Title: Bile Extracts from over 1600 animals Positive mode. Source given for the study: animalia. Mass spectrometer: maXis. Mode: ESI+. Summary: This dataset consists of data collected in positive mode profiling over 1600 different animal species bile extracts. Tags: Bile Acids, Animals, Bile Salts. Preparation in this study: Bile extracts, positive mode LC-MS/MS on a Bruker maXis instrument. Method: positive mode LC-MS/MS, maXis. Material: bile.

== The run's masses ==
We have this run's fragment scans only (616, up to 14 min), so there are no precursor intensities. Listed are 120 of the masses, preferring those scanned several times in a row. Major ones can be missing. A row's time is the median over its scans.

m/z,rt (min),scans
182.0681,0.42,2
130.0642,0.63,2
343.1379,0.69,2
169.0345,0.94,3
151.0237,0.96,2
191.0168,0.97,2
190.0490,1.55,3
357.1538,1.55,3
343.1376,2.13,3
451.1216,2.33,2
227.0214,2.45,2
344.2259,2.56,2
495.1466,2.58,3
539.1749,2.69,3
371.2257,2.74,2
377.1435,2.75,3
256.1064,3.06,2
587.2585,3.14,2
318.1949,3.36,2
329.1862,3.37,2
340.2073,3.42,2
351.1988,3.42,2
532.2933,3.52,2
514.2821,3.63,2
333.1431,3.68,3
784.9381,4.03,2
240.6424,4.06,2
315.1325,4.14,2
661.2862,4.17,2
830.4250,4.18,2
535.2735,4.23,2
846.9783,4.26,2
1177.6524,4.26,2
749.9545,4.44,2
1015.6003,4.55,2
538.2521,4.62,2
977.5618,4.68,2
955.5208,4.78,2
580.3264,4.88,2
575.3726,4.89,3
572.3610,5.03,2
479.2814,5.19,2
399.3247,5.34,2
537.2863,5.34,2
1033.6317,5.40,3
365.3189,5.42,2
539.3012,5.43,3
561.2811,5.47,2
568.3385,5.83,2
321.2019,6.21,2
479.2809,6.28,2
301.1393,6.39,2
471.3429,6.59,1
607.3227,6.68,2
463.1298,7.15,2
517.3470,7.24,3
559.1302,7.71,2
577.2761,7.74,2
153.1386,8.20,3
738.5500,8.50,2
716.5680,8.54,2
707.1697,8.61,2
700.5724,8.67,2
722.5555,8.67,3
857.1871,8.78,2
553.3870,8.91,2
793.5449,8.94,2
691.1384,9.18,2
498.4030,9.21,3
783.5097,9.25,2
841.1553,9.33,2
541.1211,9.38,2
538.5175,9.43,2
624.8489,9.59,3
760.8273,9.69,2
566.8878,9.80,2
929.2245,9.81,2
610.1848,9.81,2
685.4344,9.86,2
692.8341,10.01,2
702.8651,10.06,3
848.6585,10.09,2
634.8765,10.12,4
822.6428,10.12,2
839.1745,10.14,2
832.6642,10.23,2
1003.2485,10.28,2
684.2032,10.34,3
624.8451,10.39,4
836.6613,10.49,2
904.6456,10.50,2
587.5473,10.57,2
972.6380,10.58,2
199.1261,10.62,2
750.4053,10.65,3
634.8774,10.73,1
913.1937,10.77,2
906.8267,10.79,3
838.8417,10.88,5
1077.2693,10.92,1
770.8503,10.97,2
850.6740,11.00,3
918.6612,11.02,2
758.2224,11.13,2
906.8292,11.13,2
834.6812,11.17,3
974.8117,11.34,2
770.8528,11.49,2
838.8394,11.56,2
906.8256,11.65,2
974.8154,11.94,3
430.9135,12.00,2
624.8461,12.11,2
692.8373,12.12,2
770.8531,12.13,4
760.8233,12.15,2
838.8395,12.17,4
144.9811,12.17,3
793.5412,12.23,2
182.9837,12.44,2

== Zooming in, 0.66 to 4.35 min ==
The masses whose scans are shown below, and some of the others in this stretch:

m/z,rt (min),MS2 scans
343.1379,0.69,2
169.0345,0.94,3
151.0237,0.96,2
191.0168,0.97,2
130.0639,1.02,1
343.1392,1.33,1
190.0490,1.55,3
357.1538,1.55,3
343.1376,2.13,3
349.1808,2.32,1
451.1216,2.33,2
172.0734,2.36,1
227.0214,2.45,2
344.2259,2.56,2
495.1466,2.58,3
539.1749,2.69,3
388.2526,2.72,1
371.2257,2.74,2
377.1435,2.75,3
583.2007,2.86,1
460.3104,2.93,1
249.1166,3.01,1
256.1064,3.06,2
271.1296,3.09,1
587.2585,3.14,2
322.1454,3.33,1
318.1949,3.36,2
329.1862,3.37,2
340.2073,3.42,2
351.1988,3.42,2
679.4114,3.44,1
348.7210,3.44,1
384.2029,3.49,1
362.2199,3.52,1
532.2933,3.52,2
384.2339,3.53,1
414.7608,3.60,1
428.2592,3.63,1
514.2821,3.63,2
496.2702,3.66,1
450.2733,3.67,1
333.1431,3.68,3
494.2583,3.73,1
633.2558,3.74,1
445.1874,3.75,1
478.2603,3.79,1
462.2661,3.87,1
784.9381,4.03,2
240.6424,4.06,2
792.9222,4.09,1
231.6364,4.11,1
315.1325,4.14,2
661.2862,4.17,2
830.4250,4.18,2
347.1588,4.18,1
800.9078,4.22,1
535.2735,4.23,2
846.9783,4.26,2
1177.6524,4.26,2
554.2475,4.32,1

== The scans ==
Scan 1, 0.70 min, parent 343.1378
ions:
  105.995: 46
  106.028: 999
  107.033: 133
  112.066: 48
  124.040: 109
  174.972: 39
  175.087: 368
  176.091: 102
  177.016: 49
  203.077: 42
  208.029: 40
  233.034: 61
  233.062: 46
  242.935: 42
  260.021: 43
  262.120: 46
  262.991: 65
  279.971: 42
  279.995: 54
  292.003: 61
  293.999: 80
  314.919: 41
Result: Tentatively 2,5-bis(pyridine-3-carbonylamino)pentanoic acid, O=C(NCCCC(NC(=O)c1cccnc1)C(=O)O)c1cccnc1 (C17H18N4O4, [M+H]+). This scan alone may not settle the call.
Peak assignments:
m/z 106.028 C6H4NO+
m/z 124.040 C6H6NO2+
m/z 175.087 C10H11N2O+
m/z 177.016 C9H5O4+
m/z 203.077 C6H11N4O4+
Candidates for C17H18N4O4 [M+H]+, with the chance of each:
2,5-bis(pyridine-3-carbonylamino)pentanoic acid, O=C(NCCCC(NC(=O)c1cccnc1)C(=O)O)c1cccnc1, p=64%
none of these, p=36%

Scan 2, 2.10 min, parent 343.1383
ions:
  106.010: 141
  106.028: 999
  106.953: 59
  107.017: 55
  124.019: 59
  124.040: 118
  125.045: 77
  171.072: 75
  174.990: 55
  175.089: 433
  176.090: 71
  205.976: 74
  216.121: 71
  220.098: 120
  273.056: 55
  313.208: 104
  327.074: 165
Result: Tentatively 2,5-bis(pyridine-3-carbonylamino)pentanoic acid, O=C(NCCCC(NC(=O)c1cccnc1)C(=O)O)c1cccnc1 (C17H18N4O4, [M+H]+). This scan alone may not settle the call.
Peak assignments:
m/z 106.028 C6H4NO+
m/z 125.045 C4H5N4O+
Candidates for C17H18N4O4 [M+H]+, with the chance of each:
2,5-bis(pyridine-3-carbonylamino)pentanoic acid, O=C(NCCCC(NC(=O)c1cccnc1)C(=O)O)c1cccnc1, p=62%
none of these, p=38%

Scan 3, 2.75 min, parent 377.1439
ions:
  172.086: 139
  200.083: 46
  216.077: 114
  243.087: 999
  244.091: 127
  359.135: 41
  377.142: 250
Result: [M+H]+ of Riboflavin (C17H20N4O6); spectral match. O=c1nc2n(CC(O)C(O)C(O)CO)c3cc(C)c(C)cc3nc-2c(=O)[nH]1. Class: Organoheterocyclic compounds > Pteridines and derivatives.
Peak assignments:
m/z 172.086 C10H10N3+
m/z 216.077 C11H10N3O2+
m/z 359.135 C17H19N4O5+
m/z 377.142 C17H21N4O6+ (precursor)

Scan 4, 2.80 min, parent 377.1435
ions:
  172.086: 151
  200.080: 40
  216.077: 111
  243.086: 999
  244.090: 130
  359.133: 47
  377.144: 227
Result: [M+H]+, C17H20N4O6, Cc1cc2nc3c(=O)[nH]c(=O)nc-3n(CC(O)C(O)C(O)CO)c2cc1C, Riboflavin [level 2]. (Organoheterocyclic compounds / Pteridines and derivatives).
Peak assignments:
m/z 172.086 C10H10N3+
m/z 200.080 C11H10N3O+
m/z 359.133 C17H19N4O5+
m/z 377.144 C17H21N4O6+ (precursor)

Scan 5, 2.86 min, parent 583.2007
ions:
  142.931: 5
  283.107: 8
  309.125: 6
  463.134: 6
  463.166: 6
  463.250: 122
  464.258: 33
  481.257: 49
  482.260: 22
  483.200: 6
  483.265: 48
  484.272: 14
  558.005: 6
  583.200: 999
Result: Best ion formula, uncertain: C26H40NaO9S2+. Another ion of the same compound would help confirm this.

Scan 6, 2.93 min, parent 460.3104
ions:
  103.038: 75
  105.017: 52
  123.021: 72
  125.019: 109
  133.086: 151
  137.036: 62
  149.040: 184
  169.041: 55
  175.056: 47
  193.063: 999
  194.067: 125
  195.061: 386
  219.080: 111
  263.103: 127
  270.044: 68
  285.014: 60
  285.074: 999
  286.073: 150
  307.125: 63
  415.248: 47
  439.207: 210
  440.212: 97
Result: Fragments with one fitting formula: 105.017 C3H5O4+, 103.038 C4H7O3+. Formula: undetermined. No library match.

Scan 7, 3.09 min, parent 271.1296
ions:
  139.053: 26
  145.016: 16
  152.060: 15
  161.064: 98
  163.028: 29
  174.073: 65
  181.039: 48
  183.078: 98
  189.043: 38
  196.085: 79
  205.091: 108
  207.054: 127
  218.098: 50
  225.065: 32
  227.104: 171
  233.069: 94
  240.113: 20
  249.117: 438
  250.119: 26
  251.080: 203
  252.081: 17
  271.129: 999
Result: Likely calcium adduct ion: CaC9H24N2O3Na+.

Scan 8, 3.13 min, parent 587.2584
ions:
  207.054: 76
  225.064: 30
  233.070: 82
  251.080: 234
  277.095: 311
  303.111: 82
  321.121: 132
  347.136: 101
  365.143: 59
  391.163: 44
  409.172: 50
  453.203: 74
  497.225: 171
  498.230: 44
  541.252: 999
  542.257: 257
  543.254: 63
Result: Losses from the precursor: CH2O2 to 541.252. Candidate ion formulas, none certain: C30H39N2O10+ 0.38. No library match.

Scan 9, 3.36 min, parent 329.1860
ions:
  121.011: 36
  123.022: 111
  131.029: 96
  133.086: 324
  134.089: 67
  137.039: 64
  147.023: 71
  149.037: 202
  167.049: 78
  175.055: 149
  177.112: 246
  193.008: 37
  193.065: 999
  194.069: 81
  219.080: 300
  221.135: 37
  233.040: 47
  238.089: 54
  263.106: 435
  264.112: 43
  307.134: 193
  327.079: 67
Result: Best ion formula, uncertain: C19H25N2O3+. This scan alone may not settle the call. Some main peaks are unassigned, so the spectrum may be mixed.

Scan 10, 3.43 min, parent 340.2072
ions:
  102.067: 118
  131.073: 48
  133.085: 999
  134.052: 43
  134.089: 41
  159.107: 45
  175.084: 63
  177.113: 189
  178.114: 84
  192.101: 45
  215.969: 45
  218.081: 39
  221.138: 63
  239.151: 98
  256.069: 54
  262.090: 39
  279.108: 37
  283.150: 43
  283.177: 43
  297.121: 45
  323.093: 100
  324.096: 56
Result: Formula: undetermined. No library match.

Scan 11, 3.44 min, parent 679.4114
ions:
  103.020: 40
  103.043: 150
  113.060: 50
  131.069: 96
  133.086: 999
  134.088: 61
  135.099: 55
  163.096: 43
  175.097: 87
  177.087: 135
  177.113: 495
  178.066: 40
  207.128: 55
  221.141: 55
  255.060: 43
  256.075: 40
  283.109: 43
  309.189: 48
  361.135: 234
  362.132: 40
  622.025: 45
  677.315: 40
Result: Likely HO-PEG15-OH, OCCOCCOCCOCCOCCOCCOCCOCCOCCOCCOCCOCCOCCOCCOCCO (C30H62O16, [M+H]+). Likely class: Organooxygen compounds.
Peak assignments:
m/z 113.060 C6H9O2+
m/z 131.069 C6H11O3+
m/z 133.086 C6H13O3+ from *CCOCCOCCO
m/z 163.096 C7H15O4+ from *COCCOCCOCCO
m/z 175.097 C8H15O4+
m/z 283.109 C21H15O+
m/z 309.189 C14H29O7+ from *CCOCCOCCOCCOCCOCCOCCO
m/z 361.135 C12H25O12+
Candidates for C30H62O16 [M+H]+, with the chance of each:
HO-PEG15-OH, OCCOCCOCCOCCOCCOCCOCCOCCOCCOCCOCCOCCOCCOCCOCCO, p=85%
none of these, p=15%

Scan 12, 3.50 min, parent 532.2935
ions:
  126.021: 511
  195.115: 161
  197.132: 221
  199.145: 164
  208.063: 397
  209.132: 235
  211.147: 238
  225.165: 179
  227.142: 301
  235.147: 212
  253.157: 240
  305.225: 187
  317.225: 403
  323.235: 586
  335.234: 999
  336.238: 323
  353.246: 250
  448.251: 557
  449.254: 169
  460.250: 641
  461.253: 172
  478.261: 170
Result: Ion C26H46NO8S+, likely [M+H]+ of C26H45NO8S; structure open. Likely class: Steroids and steroid derivatives.
Peak assignments:
m/z 126.021 C2H8NO3S+
m/z 195.115 C15H15+
m/z 197.132 C15H17+
m/z 199.145 C15H19+
m/z 208.063 C7H14NO4S+
m/z 209.132 C16H17+
m/z 211.147 C16H19+
m/z 225.165 C14H25S+
m/z 227.142 C16H19O+
m/z 235.147 C18H19+
m/z 253.157 C18H21O+
m/z 305.225 C23H29+
m/z 317.225 C24H29+
m/z 323.235 C23H31O+
m/z 335.234 C24H31O+
m/z 353.246 C24H33O2+
m/z 448.251 C25H38NO4S+
m/z 460.250 C26H38NO4S+
m/z 478.261 C26H40NO5S+
Candidates for C26H45NO8S [M+H]+, with the chance of each:
CC(CCC(=O)NCCS(=O)(=O)O)C1CCC2(O)C3C(O)CC4CC(O)CC(O)C4(C)C3CCC12C, p=8%
CC(CCC(=O)NCCS(=O)(=O)O)C1CCC2C3C(O)CC4CC(O)CCC4(CO)C3CC(O)C12C (in silico), p=5%
none of these, p=87%

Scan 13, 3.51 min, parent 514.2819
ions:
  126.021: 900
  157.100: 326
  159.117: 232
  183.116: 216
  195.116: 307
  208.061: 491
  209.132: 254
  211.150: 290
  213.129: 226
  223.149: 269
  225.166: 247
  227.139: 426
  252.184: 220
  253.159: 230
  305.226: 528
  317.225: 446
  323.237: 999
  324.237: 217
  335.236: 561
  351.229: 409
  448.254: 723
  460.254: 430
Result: The ion is C26H44NO7S+. Likely class: Steroids and steroid derivatives. This scan alone may not settle the call.
Peak assignments:
m/z 126.021 C2H8NO3S+
m/z 157.100 C12H13+
m/z 159.117 C12H15+
m/z 183.116 C14H15+
m/z 195.116 C15H15+
m/z 209.132 C16H17+
m/z 211.150 C13H23S+
m/z 213.129 C12H21OS+
m/z 223.149 C14H23S+
m/z 225.166 C14H25S+
m/z 317.225 C24H29+
m/z 351.229 C24H31O2+
m/z 460.254 C26H38NO4S+
Candidates for C26H43NO7S [M+H]+, with the chance of each:
CC(CCC(=O)NCCS(=O)(=O)O)C1CCC2C3C(=CC(O)C12C)C1(C)CCC(O)CC1CC3O, p=24%
CC(CCC(=O)NCCS(=O)(=O)O)C1CCC23C4C(CC(O)C12C)C1(C)CCC(O)CC1CC43O, p=5%
none of these, p=71%

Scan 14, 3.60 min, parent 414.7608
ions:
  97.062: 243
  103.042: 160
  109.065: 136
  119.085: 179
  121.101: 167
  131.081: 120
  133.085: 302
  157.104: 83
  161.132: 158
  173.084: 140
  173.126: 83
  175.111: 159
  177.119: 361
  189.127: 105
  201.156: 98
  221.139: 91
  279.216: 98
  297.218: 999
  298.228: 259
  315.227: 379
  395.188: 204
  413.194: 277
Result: Fragments with one fitting formula: 161.132 C12H17+. Formula: undetermined. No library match.

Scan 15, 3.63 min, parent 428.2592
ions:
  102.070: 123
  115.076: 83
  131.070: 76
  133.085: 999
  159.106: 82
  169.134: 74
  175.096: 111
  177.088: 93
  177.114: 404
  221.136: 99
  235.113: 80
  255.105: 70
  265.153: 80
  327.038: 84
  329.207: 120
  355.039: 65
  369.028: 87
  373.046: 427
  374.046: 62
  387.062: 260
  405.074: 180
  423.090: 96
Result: Fragments with one fitting formula: 169.134 C9H17N2O+. Formula: undetermined. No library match.

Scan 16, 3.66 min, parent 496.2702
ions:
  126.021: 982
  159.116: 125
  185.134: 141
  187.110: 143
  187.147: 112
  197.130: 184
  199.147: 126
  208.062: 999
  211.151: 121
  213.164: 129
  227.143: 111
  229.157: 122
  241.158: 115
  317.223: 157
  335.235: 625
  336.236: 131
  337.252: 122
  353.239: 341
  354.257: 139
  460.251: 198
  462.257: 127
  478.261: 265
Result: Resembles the [M+H-H2O]+ spectrum of taurohyocholic acid (CC(CCC(=O)NCCS(=O)(=O)O)C1CCC2C3C(O)C(O)C4CC(O)CCC4(C)C3CCC12C, m/z 498.2884); the precursor differs by -H2. That gives C26H42NO6S+. The scaffold is a hypothesis.
Peak assignments:
m/z 126.021 C2H8NO3S+
m/z 159.116 C12H15+
m/z 185.134 C11H21S+
m/z 187.110 C13H15O+
m/z 187.147 C14H19+
m/z 197.130 C15H17+
m/z 199.147 C15H19+
m/z 208.062 C7H14NO4S+
m/z 211.151 C13H23S+
m/z 229.157 C16H21O+
m/z 241.158 C17H21O+
m/z 317.223 C24H29+
m/z 335.235 C24H31O+
m/z 460.251 C26H38NO4S+
m/z 478.261 C26H40NO5S+

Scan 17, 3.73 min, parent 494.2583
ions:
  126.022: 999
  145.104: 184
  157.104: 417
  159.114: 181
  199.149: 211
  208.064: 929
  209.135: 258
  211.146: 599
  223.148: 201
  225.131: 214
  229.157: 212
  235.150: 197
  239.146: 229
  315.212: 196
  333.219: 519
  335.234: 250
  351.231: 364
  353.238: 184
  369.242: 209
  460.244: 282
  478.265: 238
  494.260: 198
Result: Best ion formula, uncertain: C26H40NO6S+. Likely class: Steroids and steroid derivatives.
Peak assignments:
m/z 126.022 C2H8NO3S+
m/z 145.104 C8H17S+
m/z 157.104 C9H17S+
m/z 199.149 C15H19+
m/z 208.064 C7H14NO4S+
m/z 209.135 C13H21S+
m/z 211.146 C16H19+
m/z 223.148 C17H19+
m/z 229.157 C16H21O+
m/z 235.150 C15H23S+
m/z 333.219 C24H29O+
m/z 335.234 C24H31O+
m/z 494.260 C26H40NO6S+ (precursor)

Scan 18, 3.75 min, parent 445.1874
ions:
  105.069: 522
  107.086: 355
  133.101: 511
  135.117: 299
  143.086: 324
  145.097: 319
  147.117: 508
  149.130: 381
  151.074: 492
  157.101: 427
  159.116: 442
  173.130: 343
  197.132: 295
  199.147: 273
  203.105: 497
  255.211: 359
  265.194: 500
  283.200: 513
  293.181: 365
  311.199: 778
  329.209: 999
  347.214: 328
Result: Fragments with one fitting formula: 159.116 C12H15+, 157.101 C12H13+, 147.117 C11H15+, 135.117 C10H15+, 133.101 C10H13+, 107.086 C8H11+. Formula: undetermined. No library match.

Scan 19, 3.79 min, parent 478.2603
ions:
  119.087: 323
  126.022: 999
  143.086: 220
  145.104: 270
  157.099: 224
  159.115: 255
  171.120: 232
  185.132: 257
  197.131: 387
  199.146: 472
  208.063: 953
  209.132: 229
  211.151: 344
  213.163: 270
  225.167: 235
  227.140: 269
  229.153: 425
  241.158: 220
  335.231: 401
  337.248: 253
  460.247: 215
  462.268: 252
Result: Best ion formula, uncertain: C26H40NO5S+.
Peak assignments:
m/z 119.087 C6H15S+
m/z 126.022 C2H8NO3S+
m/z 143.086 C11H11+
m/z 145.104 C8H17S+
m/z 157.099 C12H13+
m/z 159.115 C12H15+
m/z 171.120 C10H19S+
m/z 185.132 C14H17+
m/z 197.131 C15H17+
m/z 199.146 C15H19+
m/z 208.063 C7H14NO4S+
m/z 209.132 C16H17+
m/z 211.151 C13H23S+
m/z 213.163 C16H21+
m/z 225.167 C14H25S+
m/z 227.140 C16H19O+
m/z 241.158 C17H21O+
m/z 460.247 C26H38NO4S+

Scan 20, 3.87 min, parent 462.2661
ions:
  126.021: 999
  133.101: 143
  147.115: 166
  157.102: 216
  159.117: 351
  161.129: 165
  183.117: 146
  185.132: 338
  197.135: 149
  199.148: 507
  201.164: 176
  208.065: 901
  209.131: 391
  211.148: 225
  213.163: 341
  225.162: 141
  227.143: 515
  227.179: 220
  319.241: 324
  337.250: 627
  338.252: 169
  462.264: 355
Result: Best ion formula, uncertain: C26H40NO4S+.
Peak assignments:
m/z 126.021 C2H8NO3S+
m/z 133.101 C10H13+
m/z 147.115 C11H15+
m/z 157.102 C12H13+
m/z 159.117 C12H15+
m/z 183.117 C14H15+
m/z 185.132 C14H17+
m/z 197.135 C12H21S+
m/z 199.148 C15H19+
m/z 201.164 C15H21+
m/z 208.065 C7H14NO4S+
m/z 209.131 C16H17+
m/z 211.148 C16H19+
m/z 213.163 C16H21+
m/z 225.162 C17H21+
m/z 227.143 C16H19O+
m/z 227.179 C17H23+
m/z 337.250 C24H33O+
m/z 462.264 C26H40NO4S+ (precursor)

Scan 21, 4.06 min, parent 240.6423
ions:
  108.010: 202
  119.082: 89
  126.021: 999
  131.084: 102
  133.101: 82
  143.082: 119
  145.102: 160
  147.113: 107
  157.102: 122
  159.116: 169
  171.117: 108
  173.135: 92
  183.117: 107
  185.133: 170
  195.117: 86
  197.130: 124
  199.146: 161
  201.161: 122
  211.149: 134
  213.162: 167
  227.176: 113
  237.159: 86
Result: Formula: undetermined. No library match.

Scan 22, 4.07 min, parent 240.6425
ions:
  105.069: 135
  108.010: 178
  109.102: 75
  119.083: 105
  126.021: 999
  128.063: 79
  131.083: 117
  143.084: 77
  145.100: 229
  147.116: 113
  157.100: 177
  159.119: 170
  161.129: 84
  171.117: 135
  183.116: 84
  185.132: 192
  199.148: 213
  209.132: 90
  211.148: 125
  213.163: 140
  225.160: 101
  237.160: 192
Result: Formula: undetermined. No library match.

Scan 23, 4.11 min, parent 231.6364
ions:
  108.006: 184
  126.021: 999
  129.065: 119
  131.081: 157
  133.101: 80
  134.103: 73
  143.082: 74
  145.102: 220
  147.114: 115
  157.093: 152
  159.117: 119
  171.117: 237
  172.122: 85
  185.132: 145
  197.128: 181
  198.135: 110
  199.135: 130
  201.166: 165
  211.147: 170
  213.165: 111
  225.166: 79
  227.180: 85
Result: Formula: undetermined. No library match.

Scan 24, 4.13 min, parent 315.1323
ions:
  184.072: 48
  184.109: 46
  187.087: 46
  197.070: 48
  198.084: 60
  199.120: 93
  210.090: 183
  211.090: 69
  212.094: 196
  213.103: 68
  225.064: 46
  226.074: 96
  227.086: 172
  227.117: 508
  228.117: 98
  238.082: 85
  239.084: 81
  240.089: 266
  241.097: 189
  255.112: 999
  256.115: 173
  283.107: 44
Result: Ion C17H19N2O4+, likely [M+H]+ of C17H18N2O4; structure open.
Peak assignments:
m/z 187.087 C11H11N2O+
m/z 197.070 C12H9N2O+
m/z 210.090 C14H12NO+
m/z 225.064 C13H9N2O2+
m/z 227.117 C14H15N2O+
m/z 241.097 C14H13N2O2+
m/z 255.112 C15H15N2O2+
m/z 283.107 C16H15N2O3+

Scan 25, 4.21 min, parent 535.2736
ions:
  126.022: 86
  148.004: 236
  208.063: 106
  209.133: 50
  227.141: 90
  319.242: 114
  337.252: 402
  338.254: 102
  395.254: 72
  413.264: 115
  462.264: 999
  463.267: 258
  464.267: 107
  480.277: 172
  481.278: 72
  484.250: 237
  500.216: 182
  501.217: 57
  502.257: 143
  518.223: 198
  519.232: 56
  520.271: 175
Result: Best ion formula, uncertain: C27H44NaO7S+. Another ion of the same compound would help confirm this.
Peak assignments:
m/z 519.232 C26H40NaO7S+

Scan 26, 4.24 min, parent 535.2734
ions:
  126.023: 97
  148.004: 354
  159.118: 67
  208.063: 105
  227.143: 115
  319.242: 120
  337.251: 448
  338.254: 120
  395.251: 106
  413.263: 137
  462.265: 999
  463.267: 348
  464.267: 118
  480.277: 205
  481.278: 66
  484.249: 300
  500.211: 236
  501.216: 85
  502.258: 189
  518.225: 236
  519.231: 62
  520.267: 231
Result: Best ion formula, uncertain: C27H44NaO7S+. Another ion of the same compound would help confirm this.
Peak assignments:
m/z 159.118 C9H19S+
m/z 395.251 C24H36NaO3+

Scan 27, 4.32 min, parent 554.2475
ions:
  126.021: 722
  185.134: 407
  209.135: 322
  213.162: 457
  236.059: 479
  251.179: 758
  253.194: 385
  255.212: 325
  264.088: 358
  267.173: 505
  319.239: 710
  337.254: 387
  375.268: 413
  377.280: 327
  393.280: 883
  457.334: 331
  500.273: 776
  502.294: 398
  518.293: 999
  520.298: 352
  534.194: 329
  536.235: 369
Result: Losses from the precursor: H2O to 536.235. Formula: undetermined. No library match.

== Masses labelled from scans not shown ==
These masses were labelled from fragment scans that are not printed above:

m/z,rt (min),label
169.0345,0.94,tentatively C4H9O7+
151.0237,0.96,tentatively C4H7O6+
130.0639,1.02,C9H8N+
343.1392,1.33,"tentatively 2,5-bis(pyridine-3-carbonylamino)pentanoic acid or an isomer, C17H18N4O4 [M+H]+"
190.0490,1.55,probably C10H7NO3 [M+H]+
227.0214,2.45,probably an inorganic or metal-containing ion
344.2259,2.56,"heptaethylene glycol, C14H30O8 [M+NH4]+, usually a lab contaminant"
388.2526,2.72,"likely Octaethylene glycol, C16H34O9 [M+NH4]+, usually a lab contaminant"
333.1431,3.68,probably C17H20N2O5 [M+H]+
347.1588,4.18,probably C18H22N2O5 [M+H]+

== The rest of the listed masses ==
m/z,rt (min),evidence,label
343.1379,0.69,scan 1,"tentatively 2,5-bis(pyridine-3-carbonylamino)pentanoic acid, C17H18N4O4 [M+H]+"
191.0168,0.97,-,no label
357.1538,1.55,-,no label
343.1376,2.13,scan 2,"tentatively 2,5-bis(pyridine-3-carbonylamino)pentanoic acid, C17H18N4O4 [M+H]+"
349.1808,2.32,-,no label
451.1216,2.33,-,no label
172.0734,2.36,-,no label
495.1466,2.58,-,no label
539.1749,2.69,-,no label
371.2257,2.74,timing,"probably [M+H]+ of the molecule that gives 388.2526 (likely Octaethylene glycol), usually a lab contaminant"
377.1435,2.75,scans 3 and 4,"putatively Riboflavin, C17H20N4O6 [M+H]+"
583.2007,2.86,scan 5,tentatively C26H40NaO9S2+
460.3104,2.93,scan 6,no label
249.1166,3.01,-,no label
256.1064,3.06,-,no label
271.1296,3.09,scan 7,probably a calcium adduct ion
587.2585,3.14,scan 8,no label
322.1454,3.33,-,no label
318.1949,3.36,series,"probably an ethoxylated polymer, one of a series 44.026 Da apart in neutral mass"
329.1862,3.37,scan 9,tentatively C19H25N2O3+ (the spectrum may be mixed)
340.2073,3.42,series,"probably an ethoxylated polymer, one of a series 44.026 Da apart in neutral mass"
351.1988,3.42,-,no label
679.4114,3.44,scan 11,"likely HO-PEG15-OH, C30H62O16 [M+H]+, usually a lab contaminant"
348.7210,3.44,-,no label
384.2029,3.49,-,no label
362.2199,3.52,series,"probably an ethoxylated polymer, one of a series 44.026 Da apart in neutral mass"
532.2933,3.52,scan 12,probably C26H45NO8S [M+H]+
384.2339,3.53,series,"probably an ethoxylated polymer, one of a series 44.026 Da apart in neutral mass"
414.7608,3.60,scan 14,no label
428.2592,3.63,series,"probably an ethoxylated polymer, one of a series 44.026 Da apart in neutral mass"
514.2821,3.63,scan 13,probably C26H44NO7S+
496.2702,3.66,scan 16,C26H42NO6S+
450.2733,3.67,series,"probably an ethoxylated polymer, one of a series 44.026 Da apart in neutral mass"
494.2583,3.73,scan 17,tentatively C26H40NO6S+
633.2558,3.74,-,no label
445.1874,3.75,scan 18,no label
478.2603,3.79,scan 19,tentatively C26H40NO5S+
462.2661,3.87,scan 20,tentatively C26H40NO4S+
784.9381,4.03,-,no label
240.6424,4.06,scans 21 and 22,no label
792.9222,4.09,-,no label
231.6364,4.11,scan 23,no label
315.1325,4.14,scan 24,probably C17H18N2O4 [M+H]+
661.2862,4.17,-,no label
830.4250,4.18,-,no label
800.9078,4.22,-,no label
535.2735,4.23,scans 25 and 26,tentatively C27H44NaO7S+
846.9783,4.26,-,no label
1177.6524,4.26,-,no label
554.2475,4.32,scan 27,no label

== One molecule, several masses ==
- At 2.72 min, 2 masses probably come from one molecule, likely Octaethylene glycol (C16H34O9), usually a lab contaminant: 388.2526 [M+NH4]+ and 371.2257 [M+H]+.